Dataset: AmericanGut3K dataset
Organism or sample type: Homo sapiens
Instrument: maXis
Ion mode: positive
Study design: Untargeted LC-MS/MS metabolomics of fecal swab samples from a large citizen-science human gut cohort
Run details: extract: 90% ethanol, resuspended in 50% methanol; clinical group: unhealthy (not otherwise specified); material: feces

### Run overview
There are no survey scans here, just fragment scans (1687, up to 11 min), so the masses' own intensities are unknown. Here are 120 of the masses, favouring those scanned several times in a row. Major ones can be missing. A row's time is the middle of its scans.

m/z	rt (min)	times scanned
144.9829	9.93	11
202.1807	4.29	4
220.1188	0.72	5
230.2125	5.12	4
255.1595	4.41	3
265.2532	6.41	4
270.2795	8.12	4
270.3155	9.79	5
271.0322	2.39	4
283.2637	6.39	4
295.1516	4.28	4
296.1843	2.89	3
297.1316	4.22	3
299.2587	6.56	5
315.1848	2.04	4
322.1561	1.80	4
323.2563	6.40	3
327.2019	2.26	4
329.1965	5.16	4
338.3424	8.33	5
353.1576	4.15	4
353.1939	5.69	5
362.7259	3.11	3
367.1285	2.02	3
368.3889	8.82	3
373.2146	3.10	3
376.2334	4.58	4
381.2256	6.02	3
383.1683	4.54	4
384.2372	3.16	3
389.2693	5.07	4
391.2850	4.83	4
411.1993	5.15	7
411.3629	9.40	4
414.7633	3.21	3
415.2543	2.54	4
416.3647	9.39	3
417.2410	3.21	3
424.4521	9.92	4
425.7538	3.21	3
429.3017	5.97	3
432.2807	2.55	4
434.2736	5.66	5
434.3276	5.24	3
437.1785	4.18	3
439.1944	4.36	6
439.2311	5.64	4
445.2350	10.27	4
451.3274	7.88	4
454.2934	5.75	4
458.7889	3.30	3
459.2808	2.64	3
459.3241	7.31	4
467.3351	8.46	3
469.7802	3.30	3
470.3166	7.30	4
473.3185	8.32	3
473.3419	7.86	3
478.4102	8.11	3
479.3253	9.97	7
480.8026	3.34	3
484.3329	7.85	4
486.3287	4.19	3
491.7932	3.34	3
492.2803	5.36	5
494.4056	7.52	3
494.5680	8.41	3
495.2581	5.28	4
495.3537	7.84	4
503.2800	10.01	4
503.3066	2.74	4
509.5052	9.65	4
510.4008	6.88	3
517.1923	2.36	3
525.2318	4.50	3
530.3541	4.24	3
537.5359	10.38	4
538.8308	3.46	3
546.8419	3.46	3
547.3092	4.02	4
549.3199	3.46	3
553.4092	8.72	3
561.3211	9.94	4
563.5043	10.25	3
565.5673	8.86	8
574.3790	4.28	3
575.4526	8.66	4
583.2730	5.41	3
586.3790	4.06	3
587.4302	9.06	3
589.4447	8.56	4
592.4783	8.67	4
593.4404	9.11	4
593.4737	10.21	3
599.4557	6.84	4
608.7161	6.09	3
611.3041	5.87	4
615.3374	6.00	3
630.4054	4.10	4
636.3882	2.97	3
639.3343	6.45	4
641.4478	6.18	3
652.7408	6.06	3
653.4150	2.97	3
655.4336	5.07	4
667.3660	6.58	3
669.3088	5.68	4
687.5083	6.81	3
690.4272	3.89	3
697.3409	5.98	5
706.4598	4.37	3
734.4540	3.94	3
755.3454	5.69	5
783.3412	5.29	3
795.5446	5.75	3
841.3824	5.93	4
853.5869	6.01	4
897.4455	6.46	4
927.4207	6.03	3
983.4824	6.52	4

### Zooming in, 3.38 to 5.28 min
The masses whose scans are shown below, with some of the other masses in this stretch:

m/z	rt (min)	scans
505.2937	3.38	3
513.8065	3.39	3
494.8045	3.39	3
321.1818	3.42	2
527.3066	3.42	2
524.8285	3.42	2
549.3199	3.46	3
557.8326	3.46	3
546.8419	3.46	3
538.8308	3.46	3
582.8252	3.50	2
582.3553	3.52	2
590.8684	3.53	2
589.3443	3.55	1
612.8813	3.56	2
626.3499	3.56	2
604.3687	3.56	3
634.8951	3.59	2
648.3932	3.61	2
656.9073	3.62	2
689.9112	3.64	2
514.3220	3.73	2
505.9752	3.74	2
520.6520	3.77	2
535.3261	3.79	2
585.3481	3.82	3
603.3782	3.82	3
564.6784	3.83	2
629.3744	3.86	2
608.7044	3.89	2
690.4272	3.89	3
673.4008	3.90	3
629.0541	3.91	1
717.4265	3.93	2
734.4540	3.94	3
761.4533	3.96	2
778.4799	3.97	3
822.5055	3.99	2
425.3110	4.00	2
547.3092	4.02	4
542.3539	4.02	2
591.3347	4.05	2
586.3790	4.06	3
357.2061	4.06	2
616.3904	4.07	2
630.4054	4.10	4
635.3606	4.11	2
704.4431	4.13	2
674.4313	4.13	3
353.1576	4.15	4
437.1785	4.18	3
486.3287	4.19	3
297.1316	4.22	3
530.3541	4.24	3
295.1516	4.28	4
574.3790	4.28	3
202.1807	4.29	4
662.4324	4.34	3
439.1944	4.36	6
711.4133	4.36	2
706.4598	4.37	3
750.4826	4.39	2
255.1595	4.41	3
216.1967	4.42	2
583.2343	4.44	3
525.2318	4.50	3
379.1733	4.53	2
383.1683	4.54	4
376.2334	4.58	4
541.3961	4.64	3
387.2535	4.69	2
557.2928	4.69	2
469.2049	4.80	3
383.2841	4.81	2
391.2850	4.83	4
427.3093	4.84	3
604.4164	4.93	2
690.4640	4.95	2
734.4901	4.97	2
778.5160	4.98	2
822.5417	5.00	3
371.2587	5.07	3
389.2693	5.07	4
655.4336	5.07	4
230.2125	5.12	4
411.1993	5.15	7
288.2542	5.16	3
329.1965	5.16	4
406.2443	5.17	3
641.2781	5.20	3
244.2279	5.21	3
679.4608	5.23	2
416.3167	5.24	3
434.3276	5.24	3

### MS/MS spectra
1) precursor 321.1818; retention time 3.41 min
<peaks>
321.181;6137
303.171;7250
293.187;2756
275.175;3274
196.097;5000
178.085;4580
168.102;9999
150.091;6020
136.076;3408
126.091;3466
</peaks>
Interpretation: Ion C17H25N2O4+, likely [M+H]+ of C17H24N2O4; structure open. Confidence 0.91.
Fragment ions:
- 321.181 C17H25N2O4+ (precursor)
- 303.171 C17H23N2O3+ (H2O lost)
- 293.187 C16H25N2O3+ (CO lost)
- 275.175 C16H23N2O2+ (CH2O2 lost)
- 196.097 C10H14NO3+
- 178.085 C10H12NO2+
- 168.102 C9H14NO2+
- 150.091 C9H12NO+
- 136.076 C8H10NO+
- 126.091 C7H12NO+

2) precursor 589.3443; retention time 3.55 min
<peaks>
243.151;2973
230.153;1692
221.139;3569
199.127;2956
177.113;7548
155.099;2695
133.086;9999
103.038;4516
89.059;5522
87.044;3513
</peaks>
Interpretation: Ion C26H53O14+, likely [M+H]+ of C26H52O14; structure open. Confidence 0.91.
Fragment ions:
- 221.139 C10H21O5+
- 177.113 C8H17O4+
- 89.059 C4H9O2+
- 87.044 C4H7O2+
Ranked candidates for C26H52O14 [M+H]+:
- COC(=O)CCOCCOCCOCCOCCOCCOCCOCCOCCOCCOCCOCCO 0.06
- CCOC(=O)COCCOCCOCCOCCOCCOCCOCCOCCOCCOCCOCCO (in silico) 0.05
- none of these 0.89

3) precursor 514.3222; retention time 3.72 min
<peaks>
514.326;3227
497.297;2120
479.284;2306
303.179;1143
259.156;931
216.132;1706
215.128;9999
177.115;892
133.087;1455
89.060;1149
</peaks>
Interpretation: Ion C23H48NO11+, likely [M+NH4]+ of C23H44O11; structure open. Confidence 0.94.
Fragment ions:
- 514.326 C23H48NO11+ (precursor)
- 497.297 C23H45O11+ (NH3 lost)
- 479.284 C23H43O10+ (H2O + NH3 lost)
- 215.128 C11H19O4+
- 89.060 C4H9O2+
Ranked candidates for C23H44O11 [M+NH4]+:
- O=C(O)CCCCCCCC(=O)OCCOCCOCCOCCOCCOCCOCCO (in silico) 0.20
- none of these 0.80

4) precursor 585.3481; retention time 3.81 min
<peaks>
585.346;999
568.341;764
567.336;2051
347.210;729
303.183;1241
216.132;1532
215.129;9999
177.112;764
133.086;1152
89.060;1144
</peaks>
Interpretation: Ion C27H53O13+, likely [M+H]+ of C27H52O13; structure open. Confidence 0.94.
Fragment ions:
- 585.346 C27H53O13+ (precursor)
- 567.336 C27H51O12+ (H2O lost)
- 215.129 C11H19O4+
- 177.112 C8H17O4+
- 89.060 C4H9O2+
Ranked candidates for C27H52O13 [M+H]+:
- O=C(O)CCCCCCCC(=O)OCCOCCOCCOCCOCCOCCOCCOCCOCCO (in silico) 0.17
- O=C(CCCCCCCC(=O)OCCOCCOCCOCCOCCO)OCCOCCOCCOCCO (in silico) 0.04
- none of these 0.79

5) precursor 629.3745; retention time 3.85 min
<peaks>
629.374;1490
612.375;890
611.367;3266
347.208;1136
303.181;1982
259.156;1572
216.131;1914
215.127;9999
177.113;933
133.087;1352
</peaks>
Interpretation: Ion C29H57O14+, likely [M+H]+ of C29H56O14; structure open. Confidence 0.97.
Fragment ions:
- 629.374 C29H57O14+ (precursor)
- 611.367 C29H55O13+ (H2O lost)
- 347.208 C17H31O7+
- 303.181 C15H27O6+
- 259.156 C13H23O5+
- 215.127 C11H19O4+
- 177.113 C8H17O4+
Ranked candidates for C29H56O14 [M+H]+:
- O=C(O)CCCCCCCC(=O)OCCOCCOCCOCCOCCOCCOCCOCCOCCOCCO (in silico) 0.20
- none of these 0.80

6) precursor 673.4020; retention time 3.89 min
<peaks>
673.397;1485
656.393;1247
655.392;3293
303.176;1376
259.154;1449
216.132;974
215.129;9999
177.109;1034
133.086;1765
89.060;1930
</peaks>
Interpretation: Ion C31H61O15+, likely [M+H]+ of C31H60O15; structure open. Confidence 0.96.
Fragment ions:
- 673.397 C31H61O15+ (precursor)
- 655.392 C31H59O14+ (H2O lost)
- 303.176 C22H23O+
- 259.154 C13H23O5+
- 215.129 C11H19O4+
- 89.060 C4H9O2+
Ranked candidates for C31H60O15 [M+H]+:
- O=C(O)CCCCCCCC(=O)OCCOCCOCCOCCOCCOCCOCCOCCOCCOCCOCCO (in silico) 0.22
- none of these 0.78

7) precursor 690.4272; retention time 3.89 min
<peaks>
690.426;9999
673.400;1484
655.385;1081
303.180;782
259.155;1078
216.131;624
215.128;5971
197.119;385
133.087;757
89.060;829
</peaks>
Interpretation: Appears at about the same time as scan 6, and the two masses fit one molecule, C31H60O15, as [M+H]+ there and [M+NH4]+ here. The ion is then C31H64NO15+.
Fragment ions:
- 690.426 C31H64NO15+ (precursor)
- 673.400 C31H61O15+ (NH3 lost)
- 303.180 C15H27O6+
- 259.155 C13H23O5+
- 215.128 C11H19O4+
- 89.060 C4H9O2+
Ranked candidates for C31H60O15 [M+NH4]+:
- O=C(O)CCCCCCCC(=O)OCCOCCOCCOCCOCCOCCOCCOCCOCCOCCOCCO (in silico) 0.19
- none of these 0.81

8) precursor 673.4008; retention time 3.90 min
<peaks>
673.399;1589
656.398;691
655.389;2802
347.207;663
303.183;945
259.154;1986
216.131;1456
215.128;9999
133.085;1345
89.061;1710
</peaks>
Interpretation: Ion C31H61O15+, likely [M+H]+ of C31H60O15; structure open. Confidence 0.96.
Fragment ions:
- 673.399 C31H61O15+ (precursor)
- 655.389 C31H59O14+ (H2O lost)
- 347.207 C17H31O7+
- 259.154 C13H23O5+
- 215.128 C11H19O4+
- 89.061 C4H9O2+
Ranked candidates for C31H60O15 [M+H]+:
- O=C(O)CCCCCCCC(=O)OCCOCCOCCOCCOCCOCCOCCOCCOCCOCCOCCO (in silico) 0.22
- none of these 0.78

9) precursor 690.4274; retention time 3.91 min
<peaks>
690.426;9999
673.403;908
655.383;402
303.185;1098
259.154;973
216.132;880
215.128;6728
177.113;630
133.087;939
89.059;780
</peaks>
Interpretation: Comes out with scan 6, and together they fit one molecule, C31H60O15, as [M+H]+ there and [M+NH4]+ here. The ion is then C31H64NO15+.
Fragment ions:
- 690.426 C31H64NO15+ (precursor)
- 673.403 C31H61O15+ (NH3 lost)
- 259.154 C13H23O5+
- 215.128 C11H19O4+
- 89.059 C4H9O2+
Ranked candidates for C31H60O15 [M+NH4]+:
- O=C(O)CCCCCCCC(=O)OCCOCCOCCOCCOCCOCCOCCOCCOCCOCCOCCO (in silico) 0.19
- none of these 0.81

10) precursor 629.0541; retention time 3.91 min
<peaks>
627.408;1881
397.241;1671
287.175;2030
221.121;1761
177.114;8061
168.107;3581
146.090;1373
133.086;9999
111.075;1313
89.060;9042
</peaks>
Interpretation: C24H19BrFN8O7+ fits the precursor's mass; [M+H]+ of C24H18BrFN8O7. Structure not assigned.

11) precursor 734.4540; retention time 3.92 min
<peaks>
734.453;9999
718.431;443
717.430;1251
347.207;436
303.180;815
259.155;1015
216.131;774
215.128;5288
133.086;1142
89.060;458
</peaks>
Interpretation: Ion C33H68NO16+, likely [M+NH4]+ of C33H64O16; structure open. Confidence 0.93.
Fragment ions:
- 734.453 C33H68NO16+ (precursor)
- 717.430 C33H65O16+ (NH3 lost)
- 347.207 C17H31O7+
- 303.180 C15H27O6+
- 259.155 C13H23O5+
- 215.128 C11H19O4+
- 89.060 C4H9O2+
Ranked candidates for C33H64O16 [M+NH4]+:
- O=C(O)CCCCCCCC(=O)OCCOCCOCCOCCOCCOCCOCCOCCOCCOCCOCCOCCO (in silico) 0.19
- none of these 0.81

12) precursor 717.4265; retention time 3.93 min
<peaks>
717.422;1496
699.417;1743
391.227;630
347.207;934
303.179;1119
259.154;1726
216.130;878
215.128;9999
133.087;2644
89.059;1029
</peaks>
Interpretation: Comes out with scan 11, and the two masses fit one molecule, C33H64O16, as [M+NH4]+ there and [M+H]+ here. That would make the ion C33H65O16+.
Fragment ions:
- 717.422 C33H65O16+ (precursor)
- 699.417 C33H63O15+ (H2O lost)
- 391.227 C26H31O3+
- 347.207 C17H31O7+
- 303.179 C15H27O6+
- 259.154 C13H23O5+
- 215.128 C11H19O4+
- 89.059 C4H9O2+
Ranked candidates for C33H64O16 [M+H]+:
- O=C(O)CCCCCCCC(=O)OCCOCCOCCOCCOCCOCCOCCOCCOCCOCCOCCOCCO (in silico) 0.21
- none of these 0.79

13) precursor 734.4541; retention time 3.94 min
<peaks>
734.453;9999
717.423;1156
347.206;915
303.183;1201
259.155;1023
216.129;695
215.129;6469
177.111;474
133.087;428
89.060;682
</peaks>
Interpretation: Ion C33H68NO16+, likely [M+NH4]+ of C33H64O16; structure open. Confidence 0.93.
Fragment ions:
- 734.453 C33H68NO16+ (precursor)
- 717.423 C33H65O16+ (NH3 lost)
- 347.206 C17H31O7+
- 303.183 C18H25NO3+•
- 259.155 C13H23O5+
- 215.129 C11H19O4+
- 177.111 C8H17O4+
- 89.060 C4H9O2+
Ranked candidates for C33H64O16 [M+NH4]+:
- O=C(O)CCCCCCCC(=O)OCCOCCOCCOCCOCCOCCOCCOCCOCCOCCOCCOCCO (in silico) 0.19
- none of these 0.81

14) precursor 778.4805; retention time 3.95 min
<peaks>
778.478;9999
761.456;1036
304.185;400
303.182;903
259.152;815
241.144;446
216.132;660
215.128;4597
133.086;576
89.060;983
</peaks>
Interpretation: Ion C35H72NO17+, likely [M+NH4]+ of C35H68O17; structure open. Confidence 0.94.
Fragment ions:
- 778.478 C35H72NO17+ (precursor)
- 761.456 C35H69O17+ (NH3 lost)
- 303.182 C15H27O6+
- 241.144 C13H21O4+
- 215.128 C11H19O4+
- 89.060 C4H9O2+
Ranked candidates for C35H68O17 [M+NH4]+:
- O=C(O)CCCCCCCC(=O)OCCOCCOCCOCCOCCOCCOCCOCCOCCOCCOCCOCCOCCO (in silico) 0.20
- none of these 0.80

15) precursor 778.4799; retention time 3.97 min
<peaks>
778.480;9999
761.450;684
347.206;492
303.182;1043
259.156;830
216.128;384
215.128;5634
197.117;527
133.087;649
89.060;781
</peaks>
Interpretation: Ion C35H72NO17+, likely [M+NH4]+ of C35H68O17; structure open. Confidence 0.94.
Fragment ions:
- 778.480 C35H72NO17+ (precursor)
- 761.450 C35H69O17+ (NH3 lost)
- 347.206 C17H31O7+
- 303.182 C15H27O6+
- 259.156 C13H23O5+
- 215.128 C11H19O4+
- 197.117 C11H17O3+
- 89.060 C4H9O2+
Ranked candidates for C35H68O17 [M+NH4]+:
- O=C(O)CCCCCCCC(=O)OCCOCCOCCOCCOCCOCCOCCOCCOCCOCCOCCOCCOCCO (in silico) 0.22
- none of these 0.78

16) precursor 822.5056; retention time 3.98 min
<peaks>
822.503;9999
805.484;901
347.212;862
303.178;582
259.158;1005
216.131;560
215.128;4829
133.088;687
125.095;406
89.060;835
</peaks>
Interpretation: Ion formula C37H76NO18+; adduct and structure open. Confidence 0.92.
Fragment ions:
- 822.503 C37H76NO18+ (precursor)
- 805.484 C37H73O18+ (NH3 lost)
- 303.178 C15H27O6+
- 259.158 C16H21NO2+•
- 215.128 C11H19O4+
- 89.060 C4H9O2+

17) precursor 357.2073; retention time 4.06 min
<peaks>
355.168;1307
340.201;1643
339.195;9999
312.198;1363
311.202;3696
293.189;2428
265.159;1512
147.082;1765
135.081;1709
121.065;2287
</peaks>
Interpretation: Ion C22H29O4+, likely [M+H]+ of C22H28O4; structure open. Confidence 0.94. Class: Steroids and steroid derivatives.
Fragment ions:
- 339.195 C22H27O3+ (H2O lost)
- 311.202 C21H27O2+ (CH2O2 lost)
- 293.189 C21H25O+ (CH2O2 + H2O lost)
- 265.159 C19H21O+ (C3H8O3 lost)
- 135.081 C9H11O+
- 121.065 C8H9O+
Ranked candidates for C22H28O4 [M+H]+:
- CC(C(=O)O)C1CCC2C3CCC4=CC(=O)C=CC4(C)C3C(=O)CC12C 0.08
- CC1CC2C3CCC4=CC(=O)C=CC4(C)C3CCC2(C)C1C(=O)C(=O)O 0.05
- CC(C(=O)O)C1CCC2C3CCC4=CC(=O)C=CC4(C)C3CC(=O)C12C (in silico) 0.05
- CC1CC2C3CCC4=CC(=O)C=CC4(C)C34OC4CC2(C)C1C(=O)CO 0.04
- none of these 0.78

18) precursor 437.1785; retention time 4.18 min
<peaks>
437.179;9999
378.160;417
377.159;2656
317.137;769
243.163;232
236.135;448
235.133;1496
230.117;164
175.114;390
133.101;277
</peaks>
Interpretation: Ion C20H30NaO9+, likely [M+Na]+ of C20H30O9; structure open. Confidence 0.94.
Fragment ions:
- 437.179 C20H30NaO9+ (precursor)
- 235.133 C14H19O3+
Ranked candidates for C20H30O9 [M+Na]+:
- C=C(CCOC(C)=O)CC1CC(OC(C)=O)C(OC(C)=O)C(CCOC(C)=O)O1 0.11
- CC(=O)OC(C)CC(CC(CC1CC2CC(CC(=O)O2)O1)OC(C)=O)OC(C)=O (in silico) 0.09
- CC(=O)OC(C)CC(CC(CC1CC(OC(C)=O)C=CO1)OC(C)=O)OC(C)=O (in silico) 0.05
- C=CC(CC(COC(C)=O)OC(C)=O)OC(C=C)CC(COC(C)=O)OC(C)=O 0.04
- none of these 0.71

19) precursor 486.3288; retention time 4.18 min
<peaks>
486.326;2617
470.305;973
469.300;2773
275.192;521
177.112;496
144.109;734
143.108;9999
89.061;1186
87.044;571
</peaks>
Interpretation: Ion C22H48NO10+, likely [M+NH4]+ of C22H44O10; structure open. Confidence 0.95.
Fragment ions:
- 469.300 C22H45O10+ (NH3 lost)
- 177.112 C8H17O4+
- 143.108 C8H15O2+
- 87.044 C4H7O2+
Ranked candidates for C22H44O10 [M+NH4]+:
- CCCCCC(=O)OCCOCCOCCOCCOCCOCCOCCOCCO 0.45
- none of these 0.55

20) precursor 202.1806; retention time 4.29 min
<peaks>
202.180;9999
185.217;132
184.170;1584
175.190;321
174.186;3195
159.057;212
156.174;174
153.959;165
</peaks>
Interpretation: Ion C11H24NO2+, likely [M+H]+ of C11H23NO2; structure open. Confidence 0.96.
Fragment ions:
- 202.180 C11H24NO2+ (precursor)
- 184.170 C11H22NO+ (H2O lost)
- 174.186 C10H24NO+ (CO lost)
- 156.174 C10H22N+ (CH2O2 lost)
Ranked candidates for C11H23NO2 [M+H]+:
- CCCCCCCCN(C=O)CCO (in silico) 0.18
- none of these 0.82

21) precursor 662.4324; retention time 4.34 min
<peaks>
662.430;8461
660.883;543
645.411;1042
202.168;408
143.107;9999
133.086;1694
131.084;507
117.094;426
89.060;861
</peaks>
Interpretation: Ion formula C30H64NO14+; adduct and structure open. Confidence 0.91.
Fragment ions:
- 662.430 C30H64NO14+ (precursor)
- 143.107 C8H15O2+
- 89.060 C4H9O2+

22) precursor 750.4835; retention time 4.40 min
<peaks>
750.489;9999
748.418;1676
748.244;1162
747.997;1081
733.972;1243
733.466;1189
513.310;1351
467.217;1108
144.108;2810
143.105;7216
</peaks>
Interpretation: Ion formula probably C34H72NO16+. A better scan would help confirm this.

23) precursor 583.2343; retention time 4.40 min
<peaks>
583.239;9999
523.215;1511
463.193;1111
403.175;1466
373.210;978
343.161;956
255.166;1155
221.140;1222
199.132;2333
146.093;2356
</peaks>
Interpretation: Ion formula probably C28H39O13+. A better scan would help confirm this.

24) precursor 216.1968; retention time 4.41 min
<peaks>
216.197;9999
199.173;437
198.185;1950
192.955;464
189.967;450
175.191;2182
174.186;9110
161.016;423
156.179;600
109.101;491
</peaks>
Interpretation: Ion C12H26NO2+, likely [M+H]+ of C12H25NO2; structure open. A better scan would help confirm this. Confidence 0.79.
Fragment ions:
- 216.197 C12H26NO2+ (precursor)
- 198.185 C12H24NO+ (H2O lost)
- 174.186 C10H24NO+ (C2H2O lost)
- 109.101 C8H13+

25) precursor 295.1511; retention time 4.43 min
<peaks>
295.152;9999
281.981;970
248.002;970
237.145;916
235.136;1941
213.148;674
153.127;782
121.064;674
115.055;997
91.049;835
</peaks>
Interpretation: Ion formula probably C14H24NaO5+. A better scan would help confirm this.

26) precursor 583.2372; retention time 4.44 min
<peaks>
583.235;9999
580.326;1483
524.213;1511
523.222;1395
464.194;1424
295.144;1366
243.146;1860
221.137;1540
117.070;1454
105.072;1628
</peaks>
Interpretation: Ion formula probably C28H39O13+. A better scan would help confirm this.

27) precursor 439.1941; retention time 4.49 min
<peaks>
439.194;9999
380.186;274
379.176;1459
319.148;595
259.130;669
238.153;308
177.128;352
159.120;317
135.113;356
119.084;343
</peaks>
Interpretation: Ion formula probably C20H32NaO9+. A better scan would help confirm this.

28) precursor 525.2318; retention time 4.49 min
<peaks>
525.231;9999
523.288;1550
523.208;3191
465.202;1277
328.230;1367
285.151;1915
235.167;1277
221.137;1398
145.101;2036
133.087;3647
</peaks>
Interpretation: Ion formula probably C24H38NaO11+. A better scan would help confirm this.

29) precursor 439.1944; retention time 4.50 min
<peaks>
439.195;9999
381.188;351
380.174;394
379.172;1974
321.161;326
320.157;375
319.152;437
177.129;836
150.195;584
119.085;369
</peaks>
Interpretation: Ion formula probably C20H32NaO9+. A better scan would help confirm this. Confidence 0.81.
Fragment ions:
- 439.195 C20H32NaO9+ (precursor)
- 381.188 C18H30NaO7+ (C2H2O2 lost)
- 379.172 C18H28NaO7+ (C2H4O2 lost)
- 177.129 C12H17O+
- 119.085 C9H11+

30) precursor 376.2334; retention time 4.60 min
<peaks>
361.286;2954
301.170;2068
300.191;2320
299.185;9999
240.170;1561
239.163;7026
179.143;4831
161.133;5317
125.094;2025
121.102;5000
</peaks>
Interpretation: Ion C18H34NO7+, likely [M+NH4]+ of C18H30O7; structure open. Confidence 0.93.
Fragment ions:
- 299.185 C16H27O5+ (C2H7NO2 lost)
- 239.163 C14H23O3+
- 179.143 C12H19O+
- 161.133 C12H17+
- 121.102 C9H13+

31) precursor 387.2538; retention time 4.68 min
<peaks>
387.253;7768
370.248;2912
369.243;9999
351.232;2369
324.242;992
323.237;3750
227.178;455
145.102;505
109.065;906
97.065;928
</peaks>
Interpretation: Ion formula C24H35O4+; adduct and structure open. Confidence 1.00.
Fragment ions:
- 387.253 C24H35O4+ (precursor)
- 369.243 C24H33O3+ (H2O lost)
- 351.232 C24H31O2+ (2 H2O lost)
- 323.237 C23H31O+ (CH2O2 + H2O lost)
- 145.102 C11H13+
- 109.065 C7H9O+
- 97.065 C6H9O+

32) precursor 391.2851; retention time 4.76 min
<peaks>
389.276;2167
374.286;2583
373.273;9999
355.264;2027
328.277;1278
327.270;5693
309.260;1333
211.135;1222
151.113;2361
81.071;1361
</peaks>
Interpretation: Ion formula C24H39O4+; adduct and structure open. Confidence 0.97.
Fragment ions:
- 373.273 C24H37O3+ (H2O lost)
- 355.264 C24H35O2+ (2 H2O lost)
- 328.277 C23H36O+•
- 327.270 C23H35O+ (CH2O2 + H2O lost)

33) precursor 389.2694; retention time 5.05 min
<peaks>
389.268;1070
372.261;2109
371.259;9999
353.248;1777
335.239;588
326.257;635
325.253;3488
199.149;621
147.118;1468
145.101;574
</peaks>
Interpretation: Ion formula C24H37O4+; adduct and structure open. Confidence 1.00.
Fragment ions:
- 389.268 C24H37O4+ (precursor)
- 371.259 C24H35O3+ (H2O lost)
- 353.248 C24H33O2+ (2 H2O lost)
- 335.239 C24H31O+ (3 H2O lost)
- 325.253 C23H33O+ (CH2O2 + H2O lost)
- 199.149 C15H19+
- 147.118 C11H15+
- 145.101 C11H13+

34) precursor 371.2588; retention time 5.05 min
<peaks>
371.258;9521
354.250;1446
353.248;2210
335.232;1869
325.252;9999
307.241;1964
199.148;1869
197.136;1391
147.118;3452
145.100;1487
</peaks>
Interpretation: Ion formula C24H35O3+; adduct and structure open. Confidence 1.00.
Fragment ions:
- 371.258 C24H35O3+ (precursor)
- 353.248 C24H33O2+ (H2O lost)
- 325.252 C23H33O+ (CH2O2 lost)
- 307.241 C23H31+ (CH2O2 + H2O lost)
- 199.148 C15H19+
- 145.100 C11H13+
Ranked candidates for C24H34O3 [M+H]+:
- CC(CCC(=O)O)C1CCC2C3C=CC4C=CCCC4(C)C3CC(=O)C12C (in silico) 0.10
- 3-Oxo-5beta-chola-8(14),11-dien-24-oic Acid, CC(CCC(=O)O)C1CCC2=C3CCC4CC(=O)CCC4(C)C3C=CC21C 0.04
- none of these 0.86

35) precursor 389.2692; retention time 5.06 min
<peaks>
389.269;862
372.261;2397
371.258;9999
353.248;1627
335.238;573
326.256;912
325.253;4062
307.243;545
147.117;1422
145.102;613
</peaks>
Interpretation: Ion formula C24H37O4+; adduct and structure open. Confidence 1.00. Class: Steroids and steroid derivatives.
Fragment ions:
- 389.269 C24H37O4+ (precursor)
- 371.258 C24H35O3+ (H2O lost)
- 353.248 C24H33O2+ (2 H2O lost)
- 335.238 C24H31O+ (3 H2O lost)
- 325.253 C23H33O+ (CH2O2 + H2O lost)
- 307.243 C23H31+
- 147.117 C11H15+
- 145.102 C11H13+

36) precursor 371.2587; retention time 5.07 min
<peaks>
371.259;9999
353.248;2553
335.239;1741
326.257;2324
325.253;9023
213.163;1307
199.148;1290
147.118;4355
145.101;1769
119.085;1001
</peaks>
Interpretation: Ion formula C24H35O3+; adduct and structure open. Confidence 1.00.
Fragment ions:
- 371.259 C24H35O3+ (precursor)
- 353.248 C24H33O2+ (H2O lost)
- 325.253 C23H33O+ (CH2O2 lost)
- 213.163 C16H21+
- 199.148 C15H19+
- 145.101 C11H13+
Ranked candidates for C24H34O3 [M+H]+:
- CC(CCC(=O)O)C1CCC2C3C=CC4C=CCCC4(C)C3CC(=O)C12C (in silico) 0.10
- 3-Oxo-5beta-chola-8(14),11-dien-24-oic Acid, CC(CCC(=O)O)C1CCC2=C3CCC4CC(=O)CCC4(C)C3C=CC21C 0.04
- none of these 0.86

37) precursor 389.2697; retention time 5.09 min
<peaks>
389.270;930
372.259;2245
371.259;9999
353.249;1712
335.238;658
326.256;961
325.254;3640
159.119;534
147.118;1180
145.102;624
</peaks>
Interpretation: Ion formula C24H37O4+; adduct and structure open. Confidence 1.00.
Fragment ions:
- 389.270 C24H37O4+ (precursor)
- 371.259 C24H35O3+ (H2O lost)
- 353.249 C24H33O2+ (2 H2O lost)
- 335.238 C24H31O+ (3 H2O lost)
- 325.254 C23H33O+ (CH2O2 + H2O lost)
- 147.118 C11H15+
- 145.102 C11H13+

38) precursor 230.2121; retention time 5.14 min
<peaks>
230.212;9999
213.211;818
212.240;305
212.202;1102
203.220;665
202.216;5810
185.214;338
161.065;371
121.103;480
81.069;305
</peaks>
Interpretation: Ion C13H28NO2+, likely [M+H]+ of C13H27NO2; structure open. Confidence 0.94.
Fragment ions:
- 230.212 C13H28NO2+ (precursor)
- 212.202 C13H26NO+ (H2O lost)
- 202.216 C12H28NO+ (CO lost)
- 81.069 C6H9+

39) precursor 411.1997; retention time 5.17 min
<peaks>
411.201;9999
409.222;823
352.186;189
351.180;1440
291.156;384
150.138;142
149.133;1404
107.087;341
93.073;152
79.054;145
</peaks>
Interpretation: Ion C19H32NaO8+, likely [M+Na]+ of C19H32O8; structure open. Confidence 0.96.
Fragment ions:
- 411.201 C19H32NaO8+ (precursor)
- 291.156 C15H24NaO4+
- 149.133 C11H17+
- 107.087 C8H11+
- 79.054 C6H7+

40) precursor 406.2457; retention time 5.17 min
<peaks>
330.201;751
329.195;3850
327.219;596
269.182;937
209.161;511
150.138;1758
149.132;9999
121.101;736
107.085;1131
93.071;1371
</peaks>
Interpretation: Appears at about the same time as scan 39, and together they fit one molecule, C19H32O8, as [M+Na]+ there and [M+NH4]+ here. So this ion is probably C19H36NO8+.
Fragment ions:
- 329.195 C17H29O6+ (C2H7NO2 lost)
- 327.219 C18H31O5+ (CH5NO3 lost)
- 149.132 C11H17+
- 121.101 C9H13+
- 107.085 C8H11+
- 93.071 C7H9+

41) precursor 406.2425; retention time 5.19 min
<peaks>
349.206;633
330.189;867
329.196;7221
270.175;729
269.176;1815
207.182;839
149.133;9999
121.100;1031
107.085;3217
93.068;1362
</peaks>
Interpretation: Elutes with scan 39, and the two masses fit one molecule, C19H32O8, as [M+Na]+ there and [M+NH4]+ here. The ion is then C19H36NO8+.
Fragment ions:
- 330.189 C16H28NO6+ (C3H8O2 lost)
- 329.196 C17H29O6+ (C2H7NO2 lost)
- 269.176 C15H25O4+
- 149.133 C11H17+
- 107.085 C8H11+

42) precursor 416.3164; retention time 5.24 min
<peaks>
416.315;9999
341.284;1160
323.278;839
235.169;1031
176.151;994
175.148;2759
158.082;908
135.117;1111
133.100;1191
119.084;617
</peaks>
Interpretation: [M+H-H2O]+ of C26H43NO4: Glycolithocholic acid, CC(CCC(=O)NCC(=O)O)C1CCC2C3CCC4CC(O)CCC4(C)C3CCC12C, or an isomer much like it. Confidence 0.93.
Fragment ions:
- 416.315 C26H42NO3+ (precursor)
- 341.284 C24H37O+ (C2H5NO2 lost)
- 235.169 C15H23O2+
- 175.148 C13H19+
- 158.082 C7H12NO3+
- 135.117 C10H15+
Ranked candidates for C26H43NO4 [M+H-H2O]+:
- Glycolithocholic acid, CC(CCC(=O)NCC(=O)O)C1CCC2C3CCC4CC(O)CCC4(C)C3CCC12C 0.44
- none of these 0.56

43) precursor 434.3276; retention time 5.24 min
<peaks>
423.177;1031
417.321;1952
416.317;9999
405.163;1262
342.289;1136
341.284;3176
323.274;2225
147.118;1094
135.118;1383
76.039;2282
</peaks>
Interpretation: Elutes with scan 42, and together they fit one molecule, C26H43NO4, as [M+H-H2O]+ there and [M+H]+ here. Formula C26H43NO4, ion [M+H]+. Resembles Glycolithocholic acid (C1(O)CCC2(C)C(CCC3C2CCC2(C)C(C(C)CCC(=O)NCC(=O)O)CCC32)C1) but not peak for peak; possibly an isomer.
Fragment ions:
- 416.317 C26H42NO3+ (H2O lost)
- 341.284 C24H37O+ (C2H7NO3 lost)
- 323.274 C24H35+
- 76.039 C2H6NO2+

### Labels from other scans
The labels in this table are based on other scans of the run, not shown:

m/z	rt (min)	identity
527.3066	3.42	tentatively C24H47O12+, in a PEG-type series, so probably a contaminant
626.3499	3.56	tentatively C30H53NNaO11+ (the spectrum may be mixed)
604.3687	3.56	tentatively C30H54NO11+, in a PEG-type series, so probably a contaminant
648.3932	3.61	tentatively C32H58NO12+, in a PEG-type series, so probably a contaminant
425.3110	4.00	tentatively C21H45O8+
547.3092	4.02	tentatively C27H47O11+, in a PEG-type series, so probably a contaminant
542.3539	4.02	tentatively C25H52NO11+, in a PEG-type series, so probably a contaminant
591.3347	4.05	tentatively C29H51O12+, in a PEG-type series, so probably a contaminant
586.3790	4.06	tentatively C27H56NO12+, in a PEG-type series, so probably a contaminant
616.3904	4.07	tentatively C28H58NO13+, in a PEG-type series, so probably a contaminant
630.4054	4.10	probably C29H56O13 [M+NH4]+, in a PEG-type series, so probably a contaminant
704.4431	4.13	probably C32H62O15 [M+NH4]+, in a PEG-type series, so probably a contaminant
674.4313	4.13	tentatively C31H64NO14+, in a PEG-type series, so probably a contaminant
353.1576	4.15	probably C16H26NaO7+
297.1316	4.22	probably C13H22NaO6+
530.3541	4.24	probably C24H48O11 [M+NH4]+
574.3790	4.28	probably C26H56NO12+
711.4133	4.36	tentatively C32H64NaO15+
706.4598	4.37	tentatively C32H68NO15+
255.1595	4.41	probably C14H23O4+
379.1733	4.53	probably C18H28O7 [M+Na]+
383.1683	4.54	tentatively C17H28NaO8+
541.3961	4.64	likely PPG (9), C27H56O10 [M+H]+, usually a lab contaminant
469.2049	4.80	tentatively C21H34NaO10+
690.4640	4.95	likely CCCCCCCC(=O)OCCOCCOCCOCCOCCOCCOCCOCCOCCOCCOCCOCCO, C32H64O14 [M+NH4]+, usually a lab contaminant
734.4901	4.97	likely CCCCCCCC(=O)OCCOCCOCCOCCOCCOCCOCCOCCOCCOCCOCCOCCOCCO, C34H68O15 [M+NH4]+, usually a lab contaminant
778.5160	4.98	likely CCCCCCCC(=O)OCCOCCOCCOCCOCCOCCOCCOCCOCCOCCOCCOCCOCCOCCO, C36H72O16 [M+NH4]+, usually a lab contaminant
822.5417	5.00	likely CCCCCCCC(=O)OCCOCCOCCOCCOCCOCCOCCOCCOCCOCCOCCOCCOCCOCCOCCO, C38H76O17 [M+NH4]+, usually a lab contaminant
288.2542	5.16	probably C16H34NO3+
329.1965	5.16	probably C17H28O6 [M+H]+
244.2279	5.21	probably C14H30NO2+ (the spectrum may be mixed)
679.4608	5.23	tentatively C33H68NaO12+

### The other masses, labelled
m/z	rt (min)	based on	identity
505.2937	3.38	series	probably an ethoxylated polymer, one of a series 44.026 Da apart in neutral mass
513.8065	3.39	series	probably an ethoxylated polymer, one of a series 44.026 Da apart in neutral mass
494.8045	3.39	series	probably an ethoxylated polymer, one of a series 44.026 Da apart in neutral mass
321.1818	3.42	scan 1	probably C17H24N2O4 [M+H]+
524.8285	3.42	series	probably an ethoxylated polymer, one of a series 44.026 Da apart in neutral mass
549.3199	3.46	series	probably an ethoxylated polymer, one of a series 44.026 Da apart in neutral mass
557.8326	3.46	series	probably an ethoxylated polymer, one of a series 44.026 Da apart in neutral mass
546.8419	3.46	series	probably an ethoxylated polymer, one of a series 44.026 Da apart in neutral mass
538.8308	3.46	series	probably an ethoxylated polymer, one of a series 44.026 Da apart in neutral mass
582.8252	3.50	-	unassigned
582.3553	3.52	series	probably an ethoxylated polymer, one of a series 44.026 Da apart in neutral mass
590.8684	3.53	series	probably an ethoxylated polymer, one of a series 44.026 Da apart in neutral mass
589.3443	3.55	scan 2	probably C26H52O14 [M+H]+, in a PEG-type series, so probably a contaminant
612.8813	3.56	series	probably an ethoxylated polymer, one of a series 44.026 Da apart in neutral mass
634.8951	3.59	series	probably an ethoxylated polymer, one of a series 44.026 Da apart in neutral mass
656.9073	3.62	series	probably an ethoxylated polymer, one of a series 44.026 Da apart in neutral mass
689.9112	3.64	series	probably an ethoxylated polymer, one of a series 44.026 Da apart in neutral mass
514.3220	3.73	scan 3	probably C23H44O11 [M+NH4]+
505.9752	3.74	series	probably an ethoxylated polymer, one of a series 44.026 Da apart in neutral mass
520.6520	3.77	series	probably an ethoxylated polymer, one of a series 44.026 Da apart in neutral mass
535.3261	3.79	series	probably an ethoxylated polymer, one of a series 44.026 Da apart in neutral mass
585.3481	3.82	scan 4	probably C27H52O13 [M+H]+, in a PEG-type series, so probably a contaminant
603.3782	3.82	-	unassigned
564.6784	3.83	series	probably an ethoxylated polymer, one of a series 44.026 Da apart in neutral mass
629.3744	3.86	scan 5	probably C29H56O14 [M+H]+, in a PEG-type series, so probably a contaminant
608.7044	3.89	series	probably an ethoxylated polymer, one of a series 44.026 Da apart in neutral mass
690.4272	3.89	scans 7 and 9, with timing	probably [M+NH4]+ of the molecule that gives 673.4008 (C31H60O15), in a PEG-type series, so probably a contaminant
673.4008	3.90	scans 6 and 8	probably C31H60O15 [M+H]+, in a PEG-type series, so probably a contaminant
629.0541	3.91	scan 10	probably C24H18BrFN8O7 [M+H]+
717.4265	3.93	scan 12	probably C33H64O16 [M+H]+, in a PEG-type series, so probably a contaminant
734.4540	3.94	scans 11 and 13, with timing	probably [M+NH4]+ of the molecule that gives 717.4265 (C33H64O16), in a PEG-type series, so probably a contaminant
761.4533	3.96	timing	probably [M+H]+ of the molecule that gives 778.4799 (C35H68O17), in a PEG-type series, so probably a contaminant
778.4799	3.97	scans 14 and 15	probably C35H68O17 [M+NH4]+, in a PEG-type series, so probably a contaminant
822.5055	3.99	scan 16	C37H76NO18+, in a PEG-type series, so probably a contaminant
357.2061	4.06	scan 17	probably C22H28O4 [M+H]+
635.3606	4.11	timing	probably [M+Na]+ of the molecule that gives 630.4054 (C29H56O13), in a PEG-type series, so probably a contaminant
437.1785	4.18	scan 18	probably C20H30O9 [M+Na]+
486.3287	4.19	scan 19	probably C22H44O10 [M+NH4]+
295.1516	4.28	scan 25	tentatively C14H24NaO5+
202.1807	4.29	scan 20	probably C11H23NO2 [M+H]+
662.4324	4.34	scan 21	C30H64NO14+
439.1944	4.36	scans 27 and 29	tentatively C20H32NaO9+
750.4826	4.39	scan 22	tentatively C34H72NO16+
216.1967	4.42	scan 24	probably C12H25NO2 [M+H]+
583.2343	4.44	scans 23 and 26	tentatively C28H39O13+
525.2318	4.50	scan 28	tentatively C24H38NaO11+
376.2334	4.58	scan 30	probably C18H30O7 [M+NH4]+
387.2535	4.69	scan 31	C24H35O4+
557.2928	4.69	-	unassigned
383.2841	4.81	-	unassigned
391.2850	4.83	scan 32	C24H39O4+
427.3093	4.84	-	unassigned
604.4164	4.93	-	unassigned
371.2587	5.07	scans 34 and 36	C24H35O3+
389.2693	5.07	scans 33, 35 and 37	C24H37O4+
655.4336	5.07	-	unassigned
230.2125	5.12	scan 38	probably C13H27NO2 [M+H]+
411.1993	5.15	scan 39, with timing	probably [M+Na]+ of the molecule that gives 406.2443 (C19H32O8)
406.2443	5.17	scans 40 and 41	probably C19H32O8 [M+NH4]+
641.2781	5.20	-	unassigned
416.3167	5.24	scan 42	Glycolithocholic acid or an isomer, C26H43NO4 [M+H-H2O]+
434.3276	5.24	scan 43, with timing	probably [M+H]+ of the molecule that gives 416.3167 (Glycolithocholic acid or an isomer)

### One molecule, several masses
- At 3.90 min, 2 masses probably come from one molecule, C31H60O15, in a PEG-type series, so probably a contaminant: 673.4008 [M+H]+ and 690.4272 [M+NH4]+.
- At 3.93 min, 2 masses probably come from one molecule, C33H64O16, in a PEG-type series, so probably a contaminant: 717.4265 [M+H]+ and 734.4540 [M+NH4]+.
- At 3.97 min, 2 masses probably come from one molecule, C35H68O17, in a PEG-type series, so probably a contaminant: 778.4799 [M+NH4]+ and 761.4533 [M+H]+.
- At 4.10 min, 2 masses probably come from one molecule, C29H56O13, in a PEG-type series, so probably a contaminant: 630.4054 [M+NH4]+ and 635.3606 [M+Na]+.
- At 5.17 min, 2 masses probably come from one molecule, C19H32O8: 406.2443 [M+NH4]+ and 411.1993 [M+Na]+.
- At 5.24 min, 2 masses probably come from one molecule, Glycolithocholic acid or an isomer (C26H43NO4): 416.3167 [M+H-H2O]+ and 434.3276 [M+H]+.